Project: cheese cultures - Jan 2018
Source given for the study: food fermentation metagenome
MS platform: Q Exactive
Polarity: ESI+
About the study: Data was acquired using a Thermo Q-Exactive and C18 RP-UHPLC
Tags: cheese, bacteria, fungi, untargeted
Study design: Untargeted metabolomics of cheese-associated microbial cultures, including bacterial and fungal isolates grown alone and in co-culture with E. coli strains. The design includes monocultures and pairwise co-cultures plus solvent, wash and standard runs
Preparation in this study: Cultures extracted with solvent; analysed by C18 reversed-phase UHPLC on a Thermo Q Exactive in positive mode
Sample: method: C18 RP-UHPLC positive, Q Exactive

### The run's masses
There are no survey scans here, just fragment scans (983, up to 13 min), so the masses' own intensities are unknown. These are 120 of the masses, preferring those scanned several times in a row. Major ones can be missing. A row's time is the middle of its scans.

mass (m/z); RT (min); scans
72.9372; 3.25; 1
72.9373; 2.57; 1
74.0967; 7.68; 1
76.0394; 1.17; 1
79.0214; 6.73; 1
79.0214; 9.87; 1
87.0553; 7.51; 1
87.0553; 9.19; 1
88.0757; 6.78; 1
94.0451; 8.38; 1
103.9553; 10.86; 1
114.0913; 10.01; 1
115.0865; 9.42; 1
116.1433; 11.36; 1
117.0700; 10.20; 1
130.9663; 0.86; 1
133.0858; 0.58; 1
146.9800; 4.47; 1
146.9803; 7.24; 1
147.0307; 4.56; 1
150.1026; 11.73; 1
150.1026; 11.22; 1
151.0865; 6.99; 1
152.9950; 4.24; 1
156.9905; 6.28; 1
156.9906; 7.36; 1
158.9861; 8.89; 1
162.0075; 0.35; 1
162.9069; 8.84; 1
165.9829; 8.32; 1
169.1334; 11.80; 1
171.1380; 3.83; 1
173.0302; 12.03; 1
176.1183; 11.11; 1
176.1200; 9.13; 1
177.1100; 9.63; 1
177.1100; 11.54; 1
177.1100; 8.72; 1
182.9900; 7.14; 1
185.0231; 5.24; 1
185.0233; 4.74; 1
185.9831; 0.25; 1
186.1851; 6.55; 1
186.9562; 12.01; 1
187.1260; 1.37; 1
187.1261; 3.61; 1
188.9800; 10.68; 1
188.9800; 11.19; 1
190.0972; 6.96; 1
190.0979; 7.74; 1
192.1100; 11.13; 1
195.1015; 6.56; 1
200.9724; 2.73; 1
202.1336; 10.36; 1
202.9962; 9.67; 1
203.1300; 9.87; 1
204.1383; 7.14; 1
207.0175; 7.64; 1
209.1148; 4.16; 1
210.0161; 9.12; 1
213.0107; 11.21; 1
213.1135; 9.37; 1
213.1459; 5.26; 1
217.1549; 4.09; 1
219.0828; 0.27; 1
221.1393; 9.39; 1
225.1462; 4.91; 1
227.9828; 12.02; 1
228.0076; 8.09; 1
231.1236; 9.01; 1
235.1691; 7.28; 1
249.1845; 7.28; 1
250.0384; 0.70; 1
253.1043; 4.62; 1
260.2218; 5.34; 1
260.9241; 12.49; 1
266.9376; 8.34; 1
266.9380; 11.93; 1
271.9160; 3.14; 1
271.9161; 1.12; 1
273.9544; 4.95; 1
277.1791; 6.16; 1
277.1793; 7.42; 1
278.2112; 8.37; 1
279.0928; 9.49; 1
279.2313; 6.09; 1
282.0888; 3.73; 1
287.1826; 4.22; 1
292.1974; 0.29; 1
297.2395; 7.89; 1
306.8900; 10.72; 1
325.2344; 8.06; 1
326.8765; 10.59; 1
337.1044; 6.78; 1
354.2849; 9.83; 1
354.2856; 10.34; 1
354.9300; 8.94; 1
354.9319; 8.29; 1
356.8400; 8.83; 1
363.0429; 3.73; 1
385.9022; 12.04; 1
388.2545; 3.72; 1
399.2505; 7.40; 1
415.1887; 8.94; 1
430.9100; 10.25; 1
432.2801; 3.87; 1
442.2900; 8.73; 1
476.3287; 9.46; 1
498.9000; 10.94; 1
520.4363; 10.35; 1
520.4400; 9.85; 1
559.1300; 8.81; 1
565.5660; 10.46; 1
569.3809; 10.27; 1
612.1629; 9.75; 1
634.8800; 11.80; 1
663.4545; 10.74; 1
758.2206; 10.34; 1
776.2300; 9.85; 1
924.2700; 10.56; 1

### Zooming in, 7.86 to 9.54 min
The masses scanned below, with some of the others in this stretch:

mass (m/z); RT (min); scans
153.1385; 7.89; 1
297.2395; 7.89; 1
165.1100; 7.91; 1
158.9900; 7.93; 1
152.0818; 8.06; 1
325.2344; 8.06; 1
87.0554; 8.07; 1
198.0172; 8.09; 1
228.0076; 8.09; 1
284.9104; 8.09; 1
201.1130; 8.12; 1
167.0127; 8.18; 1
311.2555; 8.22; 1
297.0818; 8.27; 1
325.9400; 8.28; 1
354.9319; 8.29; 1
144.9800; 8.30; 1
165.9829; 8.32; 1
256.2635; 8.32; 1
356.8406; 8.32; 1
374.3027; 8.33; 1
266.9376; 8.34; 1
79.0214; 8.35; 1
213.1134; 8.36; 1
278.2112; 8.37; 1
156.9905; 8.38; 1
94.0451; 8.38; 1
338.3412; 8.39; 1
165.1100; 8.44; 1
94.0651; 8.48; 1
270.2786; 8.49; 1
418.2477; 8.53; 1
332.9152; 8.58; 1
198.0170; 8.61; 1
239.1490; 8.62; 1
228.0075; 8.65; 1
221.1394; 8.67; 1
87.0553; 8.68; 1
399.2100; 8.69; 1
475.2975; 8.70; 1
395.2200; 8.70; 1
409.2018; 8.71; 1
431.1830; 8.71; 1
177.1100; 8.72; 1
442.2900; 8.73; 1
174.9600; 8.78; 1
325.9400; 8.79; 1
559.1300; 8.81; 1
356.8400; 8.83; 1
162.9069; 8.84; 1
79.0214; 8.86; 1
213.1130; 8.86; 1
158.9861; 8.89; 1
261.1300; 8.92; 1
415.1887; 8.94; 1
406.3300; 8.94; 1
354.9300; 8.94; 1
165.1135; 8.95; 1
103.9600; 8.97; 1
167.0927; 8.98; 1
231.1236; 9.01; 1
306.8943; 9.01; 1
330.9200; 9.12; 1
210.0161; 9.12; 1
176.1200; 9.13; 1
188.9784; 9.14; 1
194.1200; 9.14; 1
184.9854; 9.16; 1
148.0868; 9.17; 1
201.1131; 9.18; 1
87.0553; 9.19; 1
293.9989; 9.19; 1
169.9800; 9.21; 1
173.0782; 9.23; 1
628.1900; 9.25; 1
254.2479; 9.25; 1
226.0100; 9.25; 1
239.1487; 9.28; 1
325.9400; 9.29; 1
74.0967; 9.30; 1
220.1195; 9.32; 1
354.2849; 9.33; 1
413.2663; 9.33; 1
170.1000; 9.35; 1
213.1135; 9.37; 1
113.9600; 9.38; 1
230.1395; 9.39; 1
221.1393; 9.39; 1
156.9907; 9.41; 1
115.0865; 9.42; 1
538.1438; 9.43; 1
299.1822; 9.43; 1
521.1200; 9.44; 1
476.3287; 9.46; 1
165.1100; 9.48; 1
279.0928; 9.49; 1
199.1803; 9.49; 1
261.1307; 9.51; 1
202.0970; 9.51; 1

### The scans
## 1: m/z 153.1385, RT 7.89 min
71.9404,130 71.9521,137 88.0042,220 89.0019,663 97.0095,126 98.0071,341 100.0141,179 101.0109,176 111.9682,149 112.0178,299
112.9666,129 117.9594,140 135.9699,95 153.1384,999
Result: Ion formula probably C9H17N2+. Another ion of the same compound would help confirm this. Much of the strong signal is not assigned to this ion.

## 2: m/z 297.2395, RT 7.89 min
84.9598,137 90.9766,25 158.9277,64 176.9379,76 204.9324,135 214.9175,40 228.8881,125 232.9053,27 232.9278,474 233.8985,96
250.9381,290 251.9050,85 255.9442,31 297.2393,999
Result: Reads as inorganic or metal-containing ion.

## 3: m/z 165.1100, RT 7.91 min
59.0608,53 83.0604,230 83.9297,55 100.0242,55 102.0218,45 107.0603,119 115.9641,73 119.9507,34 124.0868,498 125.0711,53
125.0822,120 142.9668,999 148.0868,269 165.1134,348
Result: Formula: undetermined. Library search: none.

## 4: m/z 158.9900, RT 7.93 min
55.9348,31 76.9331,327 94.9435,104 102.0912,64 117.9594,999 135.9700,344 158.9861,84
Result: Reads as inorganic or metal-containing ion.

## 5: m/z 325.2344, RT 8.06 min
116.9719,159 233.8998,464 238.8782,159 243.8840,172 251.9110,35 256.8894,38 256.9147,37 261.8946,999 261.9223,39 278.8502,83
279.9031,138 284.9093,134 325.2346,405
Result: Ion formula probably C17H34NaO4+. Another ion of the same compound would help confirm this. Much of the strong signal is not assigned to this ion.

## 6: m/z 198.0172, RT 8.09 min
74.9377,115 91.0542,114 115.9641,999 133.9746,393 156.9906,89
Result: Reads as inorganic or metal-containing ion.

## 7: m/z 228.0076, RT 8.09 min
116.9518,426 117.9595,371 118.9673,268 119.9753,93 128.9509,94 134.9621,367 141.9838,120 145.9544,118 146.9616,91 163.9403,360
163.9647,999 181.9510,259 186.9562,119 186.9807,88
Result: Reads as inorganic or metal-containing ion.

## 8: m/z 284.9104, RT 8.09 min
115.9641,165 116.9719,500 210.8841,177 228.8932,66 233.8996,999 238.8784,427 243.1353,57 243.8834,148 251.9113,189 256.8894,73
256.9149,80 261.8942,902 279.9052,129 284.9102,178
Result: Reads as inorganic or metal-containing ion.

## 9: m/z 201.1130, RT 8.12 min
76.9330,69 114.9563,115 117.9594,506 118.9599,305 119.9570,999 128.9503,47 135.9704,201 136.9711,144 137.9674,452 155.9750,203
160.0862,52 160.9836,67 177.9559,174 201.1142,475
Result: Reads as inorganic or metal-containing ion.

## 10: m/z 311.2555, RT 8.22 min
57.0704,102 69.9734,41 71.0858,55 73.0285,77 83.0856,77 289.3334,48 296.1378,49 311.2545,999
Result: Tentatively 2-(2-tridecoxyethoxy)ethanol, CCCCCCCCCCCCCOCCOCCO or a related isomer (C17H36O3, [M+Na]+). This scan alone may not settle the call.

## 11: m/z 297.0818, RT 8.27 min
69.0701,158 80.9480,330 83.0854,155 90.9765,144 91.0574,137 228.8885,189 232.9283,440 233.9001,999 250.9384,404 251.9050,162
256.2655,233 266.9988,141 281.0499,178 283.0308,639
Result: Reads as metal adduct ion. This scan alone may not settle the call.

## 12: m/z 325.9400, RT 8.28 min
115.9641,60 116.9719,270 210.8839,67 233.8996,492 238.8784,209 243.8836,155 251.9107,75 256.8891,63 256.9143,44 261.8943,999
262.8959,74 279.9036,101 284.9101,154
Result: Reads as inorganic or metal-containing ion.

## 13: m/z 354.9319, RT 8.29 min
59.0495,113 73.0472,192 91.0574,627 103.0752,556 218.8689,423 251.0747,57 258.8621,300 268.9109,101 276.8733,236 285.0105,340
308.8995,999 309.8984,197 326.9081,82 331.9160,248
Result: Reads as inorganic or metal-containing ion. This scan alone may not settle the call.

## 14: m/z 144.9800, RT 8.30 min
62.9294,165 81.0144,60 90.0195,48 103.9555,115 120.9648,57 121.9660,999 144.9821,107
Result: Reads as inorganic or metal-containing ion. This scan alone may not settle the call.

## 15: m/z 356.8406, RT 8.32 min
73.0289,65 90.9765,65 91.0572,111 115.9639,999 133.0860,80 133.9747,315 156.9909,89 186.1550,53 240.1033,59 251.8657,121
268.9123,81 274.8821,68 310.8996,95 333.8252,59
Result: Reads as inorganic or metal-containing ion.

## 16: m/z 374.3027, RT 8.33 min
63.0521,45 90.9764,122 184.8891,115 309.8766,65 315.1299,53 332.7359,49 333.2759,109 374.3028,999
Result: Composition C22H41NNaO2+; not identified further. Another ion of the same compound would help confirm this.

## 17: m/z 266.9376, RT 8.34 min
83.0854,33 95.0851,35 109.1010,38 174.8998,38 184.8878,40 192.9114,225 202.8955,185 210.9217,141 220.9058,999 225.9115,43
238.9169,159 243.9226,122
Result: Reads as inorganic or metal-containing ion.

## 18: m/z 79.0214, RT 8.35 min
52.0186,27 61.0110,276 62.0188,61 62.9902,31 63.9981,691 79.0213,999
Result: Neutral losses: H2O to 61.0110. Ion formula probably C2H7OS+.
Candidates for C2H6OS [M+H]+, with the chance of each: Dimethyl sulfoxide, C[S+](C)[O-], p=41% | 2-Mercaptoethanol, OCCS, p=4% | none of these, p=55%

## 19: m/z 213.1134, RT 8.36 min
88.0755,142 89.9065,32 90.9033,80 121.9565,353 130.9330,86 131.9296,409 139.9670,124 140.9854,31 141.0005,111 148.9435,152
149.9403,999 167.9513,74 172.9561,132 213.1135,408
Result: Reads as inorganic or metal-containing ion.

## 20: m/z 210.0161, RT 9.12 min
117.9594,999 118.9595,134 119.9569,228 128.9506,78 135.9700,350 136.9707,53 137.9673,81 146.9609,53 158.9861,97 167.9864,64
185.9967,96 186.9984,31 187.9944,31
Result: Reads as inorganic or metal-containing ion.

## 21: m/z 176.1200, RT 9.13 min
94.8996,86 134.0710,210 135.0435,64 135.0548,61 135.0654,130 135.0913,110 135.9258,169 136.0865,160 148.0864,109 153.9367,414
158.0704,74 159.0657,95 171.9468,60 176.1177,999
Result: Formula: undetermined. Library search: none.

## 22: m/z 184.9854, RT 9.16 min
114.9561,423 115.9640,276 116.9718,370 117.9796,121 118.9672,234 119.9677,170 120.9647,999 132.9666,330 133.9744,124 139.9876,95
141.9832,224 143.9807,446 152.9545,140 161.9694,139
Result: Reads as inorganic or metal-containing ion.

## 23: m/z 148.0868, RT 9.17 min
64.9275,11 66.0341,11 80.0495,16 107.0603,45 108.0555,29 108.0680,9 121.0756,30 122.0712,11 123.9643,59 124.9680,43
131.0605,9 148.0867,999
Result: Neutral losses: NH3 to 131.0605, HCN to 121.0756. Composition C8H10N3+; not identified further.

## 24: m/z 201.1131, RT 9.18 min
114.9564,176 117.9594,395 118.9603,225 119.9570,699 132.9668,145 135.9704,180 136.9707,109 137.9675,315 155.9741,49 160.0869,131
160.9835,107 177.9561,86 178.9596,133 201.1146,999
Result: Reads as inorganic or metal-containing ion.

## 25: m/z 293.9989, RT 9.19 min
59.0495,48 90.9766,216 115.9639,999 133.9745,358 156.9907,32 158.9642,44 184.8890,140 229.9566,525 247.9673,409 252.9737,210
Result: Reads as inorganic or metal-containing ion.

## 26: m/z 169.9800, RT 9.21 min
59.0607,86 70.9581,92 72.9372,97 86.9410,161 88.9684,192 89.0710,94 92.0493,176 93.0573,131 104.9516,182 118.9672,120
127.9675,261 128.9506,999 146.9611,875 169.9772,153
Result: Reads as inorganic or metal-containing ion.

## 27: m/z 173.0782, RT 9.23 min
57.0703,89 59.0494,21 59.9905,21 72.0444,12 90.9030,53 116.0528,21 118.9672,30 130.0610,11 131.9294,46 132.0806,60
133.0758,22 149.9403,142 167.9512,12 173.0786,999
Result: Reads as inorganic or metal-containing ion. This scan alone may not settle the call.

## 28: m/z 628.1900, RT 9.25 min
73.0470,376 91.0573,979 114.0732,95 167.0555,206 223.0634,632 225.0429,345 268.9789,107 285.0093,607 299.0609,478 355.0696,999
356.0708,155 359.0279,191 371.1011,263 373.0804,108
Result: Reads as siloxane background ion.

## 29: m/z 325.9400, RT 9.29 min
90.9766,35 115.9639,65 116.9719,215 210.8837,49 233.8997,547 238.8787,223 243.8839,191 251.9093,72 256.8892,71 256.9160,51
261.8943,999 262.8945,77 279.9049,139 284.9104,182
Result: Reads as inorganic or metal-containing ion.

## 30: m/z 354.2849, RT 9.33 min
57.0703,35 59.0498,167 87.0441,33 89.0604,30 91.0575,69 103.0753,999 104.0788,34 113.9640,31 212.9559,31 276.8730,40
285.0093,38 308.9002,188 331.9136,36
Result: Peaks explained: 103.0753 C5H11O2+, 59.0498 C3H7O+. Likely formula C17H36O6 ([M+NH4]+, ion C17H40NO6+). Likely class: Organooxygen compounds.
Candidates for C17H36O6 [M+NH4]+, with the chance of each: CCCCOCCOCCOCOCCOCCOCCCC, p=21% | CCCCCCOCCOCCOCCOCCOCCOC, p=7% | none of these, p=72%

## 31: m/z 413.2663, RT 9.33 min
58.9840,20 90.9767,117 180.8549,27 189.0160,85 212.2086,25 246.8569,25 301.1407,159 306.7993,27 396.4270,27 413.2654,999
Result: Tentatively Dioctyl Phthalate, CCCCCCCCOC(=O)c1ccccc1C(=O)OCCCCCCCC or a related isomer (C24H38O4, [M+Na]+).

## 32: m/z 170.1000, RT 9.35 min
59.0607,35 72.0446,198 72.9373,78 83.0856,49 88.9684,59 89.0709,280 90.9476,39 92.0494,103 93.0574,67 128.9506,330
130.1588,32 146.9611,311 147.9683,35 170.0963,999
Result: Formula: undetermined. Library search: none.

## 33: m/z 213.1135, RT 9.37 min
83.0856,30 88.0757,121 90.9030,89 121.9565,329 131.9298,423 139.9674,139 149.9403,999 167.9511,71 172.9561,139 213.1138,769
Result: Reads as inorganic or metal-containing ion. This scan alone may not settle the call.

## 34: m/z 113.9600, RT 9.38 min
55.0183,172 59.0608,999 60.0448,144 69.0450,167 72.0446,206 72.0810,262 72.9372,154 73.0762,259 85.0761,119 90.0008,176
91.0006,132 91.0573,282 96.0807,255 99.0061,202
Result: Formula: undetermined. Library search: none.

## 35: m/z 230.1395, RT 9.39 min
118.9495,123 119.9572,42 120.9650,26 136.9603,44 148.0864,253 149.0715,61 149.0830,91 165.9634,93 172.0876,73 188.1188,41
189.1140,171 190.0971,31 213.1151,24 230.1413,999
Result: Composition C12H16N5+; not identified further. This scan alone may not settle the call.

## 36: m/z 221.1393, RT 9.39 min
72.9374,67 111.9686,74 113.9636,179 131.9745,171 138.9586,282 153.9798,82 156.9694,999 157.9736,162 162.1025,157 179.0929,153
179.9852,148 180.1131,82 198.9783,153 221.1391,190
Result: Reads as inorganic or metal-containing ion.

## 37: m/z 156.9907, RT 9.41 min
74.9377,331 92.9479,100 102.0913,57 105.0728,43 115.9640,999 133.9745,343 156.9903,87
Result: Reads as inorganic or metal-containing ion.

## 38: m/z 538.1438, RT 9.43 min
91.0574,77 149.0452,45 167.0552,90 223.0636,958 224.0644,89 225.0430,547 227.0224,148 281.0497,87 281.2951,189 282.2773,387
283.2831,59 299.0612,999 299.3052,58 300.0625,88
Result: Reads as siloxane background ion.

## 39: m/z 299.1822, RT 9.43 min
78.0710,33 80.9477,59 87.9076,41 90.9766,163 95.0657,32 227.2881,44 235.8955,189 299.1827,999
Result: Reads as inorganic or metal-containing ion.

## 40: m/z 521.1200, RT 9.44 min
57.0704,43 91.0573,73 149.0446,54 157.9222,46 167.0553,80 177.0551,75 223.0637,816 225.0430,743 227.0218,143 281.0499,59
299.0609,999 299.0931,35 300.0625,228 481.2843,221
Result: Reads as siloxane background ion.

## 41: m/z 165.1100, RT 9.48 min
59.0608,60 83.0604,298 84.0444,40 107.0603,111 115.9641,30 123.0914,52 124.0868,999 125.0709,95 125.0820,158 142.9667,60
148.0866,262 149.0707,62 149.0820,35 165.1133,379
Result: Formula: undetermined. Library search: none.

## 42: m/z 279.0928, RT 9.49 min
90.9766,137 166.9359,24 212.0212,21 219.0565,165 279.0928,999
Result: Composition C18H16OP+; not identified further. This scan alone may not settle the call.

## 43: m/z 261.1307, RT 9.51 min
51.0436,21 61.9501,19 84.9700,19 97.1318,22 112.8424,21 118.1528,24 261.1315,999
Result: Composition C10H22NaO6+; not identified further. Another ion of the same compound would help confirm this.

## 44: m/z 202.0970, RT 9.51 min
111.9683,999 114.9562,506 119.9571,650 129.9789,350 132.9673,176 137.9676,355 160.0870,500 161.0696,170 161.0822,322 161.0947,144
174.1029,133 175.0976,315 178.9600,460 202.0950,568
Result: Neutral losses: CO to 174.1029, C2H2O to 160.0870. Formula: undetermined. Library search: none.

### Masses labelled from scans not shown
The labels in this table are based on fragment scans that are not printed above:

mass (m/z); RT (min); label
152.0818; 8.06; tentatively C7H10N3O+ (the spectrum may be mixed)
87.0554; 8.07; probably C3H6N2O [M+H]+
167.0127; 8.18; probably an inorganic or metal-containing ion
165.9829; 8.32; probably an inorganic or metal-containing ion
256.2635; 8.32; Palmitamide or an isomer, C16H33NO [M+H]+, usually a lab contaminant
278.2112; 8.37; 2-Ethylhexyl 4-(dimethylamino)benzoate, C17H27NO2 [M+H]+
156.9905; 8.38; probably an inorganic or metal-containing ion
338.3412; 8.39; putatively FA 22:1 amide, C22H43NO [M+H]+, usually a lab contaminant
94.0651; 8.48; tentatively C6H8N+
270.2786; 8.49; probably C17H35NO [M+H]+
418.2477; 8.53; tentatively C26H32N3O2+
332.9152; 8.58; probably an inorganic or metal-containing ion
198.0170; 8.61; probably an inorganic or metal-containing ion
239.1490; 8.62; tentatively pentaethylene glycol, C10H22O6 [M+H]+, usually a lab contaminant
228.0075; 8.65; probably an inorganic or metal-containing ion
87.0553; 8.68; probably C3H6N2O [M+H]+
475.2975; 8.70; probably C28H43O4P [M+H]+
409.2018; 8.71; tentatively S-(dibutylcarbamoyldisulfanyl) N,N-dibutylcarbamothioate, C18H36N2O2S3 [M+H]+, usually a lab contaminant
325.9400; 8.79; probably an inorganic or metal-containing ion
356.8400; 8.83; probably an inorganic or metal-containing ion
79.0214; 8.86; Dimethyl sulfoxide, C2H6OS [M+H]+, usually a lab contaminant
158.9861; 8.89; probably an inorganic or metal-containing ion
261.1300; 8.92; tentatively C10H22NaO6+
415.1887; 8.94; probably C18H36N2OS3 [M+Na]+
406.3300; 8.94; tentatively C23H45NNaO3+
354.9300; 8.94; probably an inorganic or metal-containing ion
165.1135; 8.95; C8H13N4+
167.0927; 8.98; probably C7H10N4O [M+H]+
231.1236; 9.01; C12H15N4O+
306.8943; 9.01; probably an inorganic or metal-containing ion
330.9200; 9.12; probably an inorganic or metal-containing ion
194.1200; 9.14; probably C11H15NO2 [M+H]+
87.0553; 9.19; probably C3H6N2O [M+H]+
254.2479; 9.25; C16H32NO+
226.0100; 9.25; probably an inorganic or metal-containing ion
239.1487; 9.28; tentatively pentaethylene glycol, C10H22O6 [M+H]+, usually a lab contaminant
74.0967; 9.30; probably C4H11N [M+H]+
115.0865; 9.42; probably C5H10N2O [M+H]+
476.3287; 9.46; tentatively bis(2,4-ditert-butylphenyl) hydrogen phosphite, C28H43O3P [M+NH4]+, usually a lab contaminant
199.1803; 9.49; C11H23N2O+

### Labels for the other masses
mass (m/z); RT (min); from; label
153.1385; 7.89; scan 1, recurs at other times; tentatively C9H17N2+ (the spectrum may be mixed) (perhaps background, or a peak's tail)
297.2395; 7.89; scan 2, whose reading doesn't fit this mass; not assigned
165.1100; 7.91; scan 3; not assigned
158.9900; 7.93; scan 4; probably an inorganic or metal-containing ion
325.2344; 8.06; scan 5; tentatively C17H34NaO4+ (the spectrum may be mixed)
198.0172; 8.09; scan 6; probably an inorganic or metal-containing ion
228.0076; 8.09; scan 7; probably an inorganic or metal-containing ion
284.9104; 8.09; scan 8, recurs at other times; probably an inorganic or metal-containing ion (perhaps background, or a peak's tail)
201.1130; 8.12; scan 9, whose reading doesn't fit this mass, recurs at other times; not assigned (perhaps background, or a peak's tail)
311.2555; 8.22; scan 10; tentatively 2-(2-tridecoxyethoxy)ethanol or an isomer, C17H36O3 [M+Na]+, usually a lab contaminant
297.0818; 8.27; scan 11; probably a metal adduct ion
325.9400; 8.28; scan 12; probably an inorganic or metal-containing ion
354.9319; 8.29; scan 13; probably an inorganic or metal-containing ion
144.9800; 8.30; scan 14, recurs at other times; probably an inorganic or metal-containing ion (perhaps background, or a peak's tail)
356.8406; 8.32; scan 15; probably an inorganic or metal-containing ion
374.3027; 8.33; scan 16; probably C22H41NNaO2+
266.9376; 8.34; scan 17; probably an inorganic or metal-containing ion
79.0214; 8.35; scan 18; tentatively C2H7OS+
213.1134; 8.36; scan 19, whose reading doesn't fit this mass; not assigned
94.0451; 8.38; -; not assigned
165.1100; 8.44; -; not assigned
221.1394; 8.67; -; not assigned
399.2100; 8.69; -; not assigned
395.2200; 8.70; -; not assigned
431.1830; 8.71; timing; probably [M+Na]+ of the molecule that gives 409.2018 (C18H36N2O2S3), usually a lab contaminant
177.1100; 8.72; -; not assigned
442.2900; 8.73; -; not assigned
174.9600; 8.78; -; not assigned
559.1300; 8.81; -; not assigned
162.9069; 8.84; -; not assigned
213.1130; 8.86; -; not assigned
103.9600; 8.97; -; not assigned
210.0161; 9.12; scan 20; probably an inorganic or metal-containing ion
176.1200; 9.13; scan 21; not assigned
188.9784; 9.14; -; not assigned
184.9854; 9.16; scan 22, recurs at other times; probably an inorganic or metal-containing ion (perhaps background, or a peak's tail)
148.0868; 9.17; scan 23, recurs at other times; C8H10N3+ (perhaps background, or a peak's tail)
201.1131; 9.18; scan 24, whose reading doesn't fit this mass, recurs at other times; not assigned (perhaps background, or a peak's tail)
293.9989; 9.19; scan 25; probably an inorganic or metal-containing ion
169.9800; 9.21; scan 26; probably an inorganic or metal-containing ion
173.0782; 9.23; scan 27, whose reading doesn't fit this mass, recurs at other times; not assigned (perhaps background, or a peak's tail)
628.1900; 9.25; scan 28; probably a siloxane background ion
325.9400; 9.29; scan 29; probably an inorganic or metal-containing ion
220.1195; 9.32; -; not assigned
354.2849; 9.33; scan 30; probably C17H36O6 [M+NH4]+
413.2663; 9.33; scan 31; tentatively Dioctyl Phthalate or an isomer, C24H38O4 [M+Na]+, usually a lab contaminant
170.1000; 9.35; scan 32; not assigned
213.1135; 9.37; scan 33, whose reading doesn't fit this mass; not assigned
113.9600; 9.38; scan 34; not assigned
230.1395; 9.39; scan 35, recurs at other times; probably C12H16N5+ (perhaps background, or a peak's tail)
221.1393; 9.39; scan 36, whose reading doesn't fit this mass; not assigned
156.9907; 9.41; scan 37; probably an inorganic or metal-containing ion
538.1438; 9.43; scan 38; probably a siloxane background ion
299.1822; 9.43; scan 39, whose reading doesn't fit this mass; not assigned
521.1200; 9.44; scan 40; probably a siloxane background ion
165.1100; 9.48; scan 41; not assigned
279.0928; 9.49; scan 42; probably C18H16OP+
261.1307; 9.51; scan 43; probably C10H22NaO6+
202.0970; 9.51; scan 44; not assigned

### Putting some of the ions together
- At 8.71 min, 2 masses probably come from one molecule, tentatively S-(dibutylcarbamoyldisulfanyl) N,N-dibutylcarbamothioate (C18H36N2O2S3), usually a lab contaminant: 409.2018 [M+H]+ and 431.1830 [M+Na]+.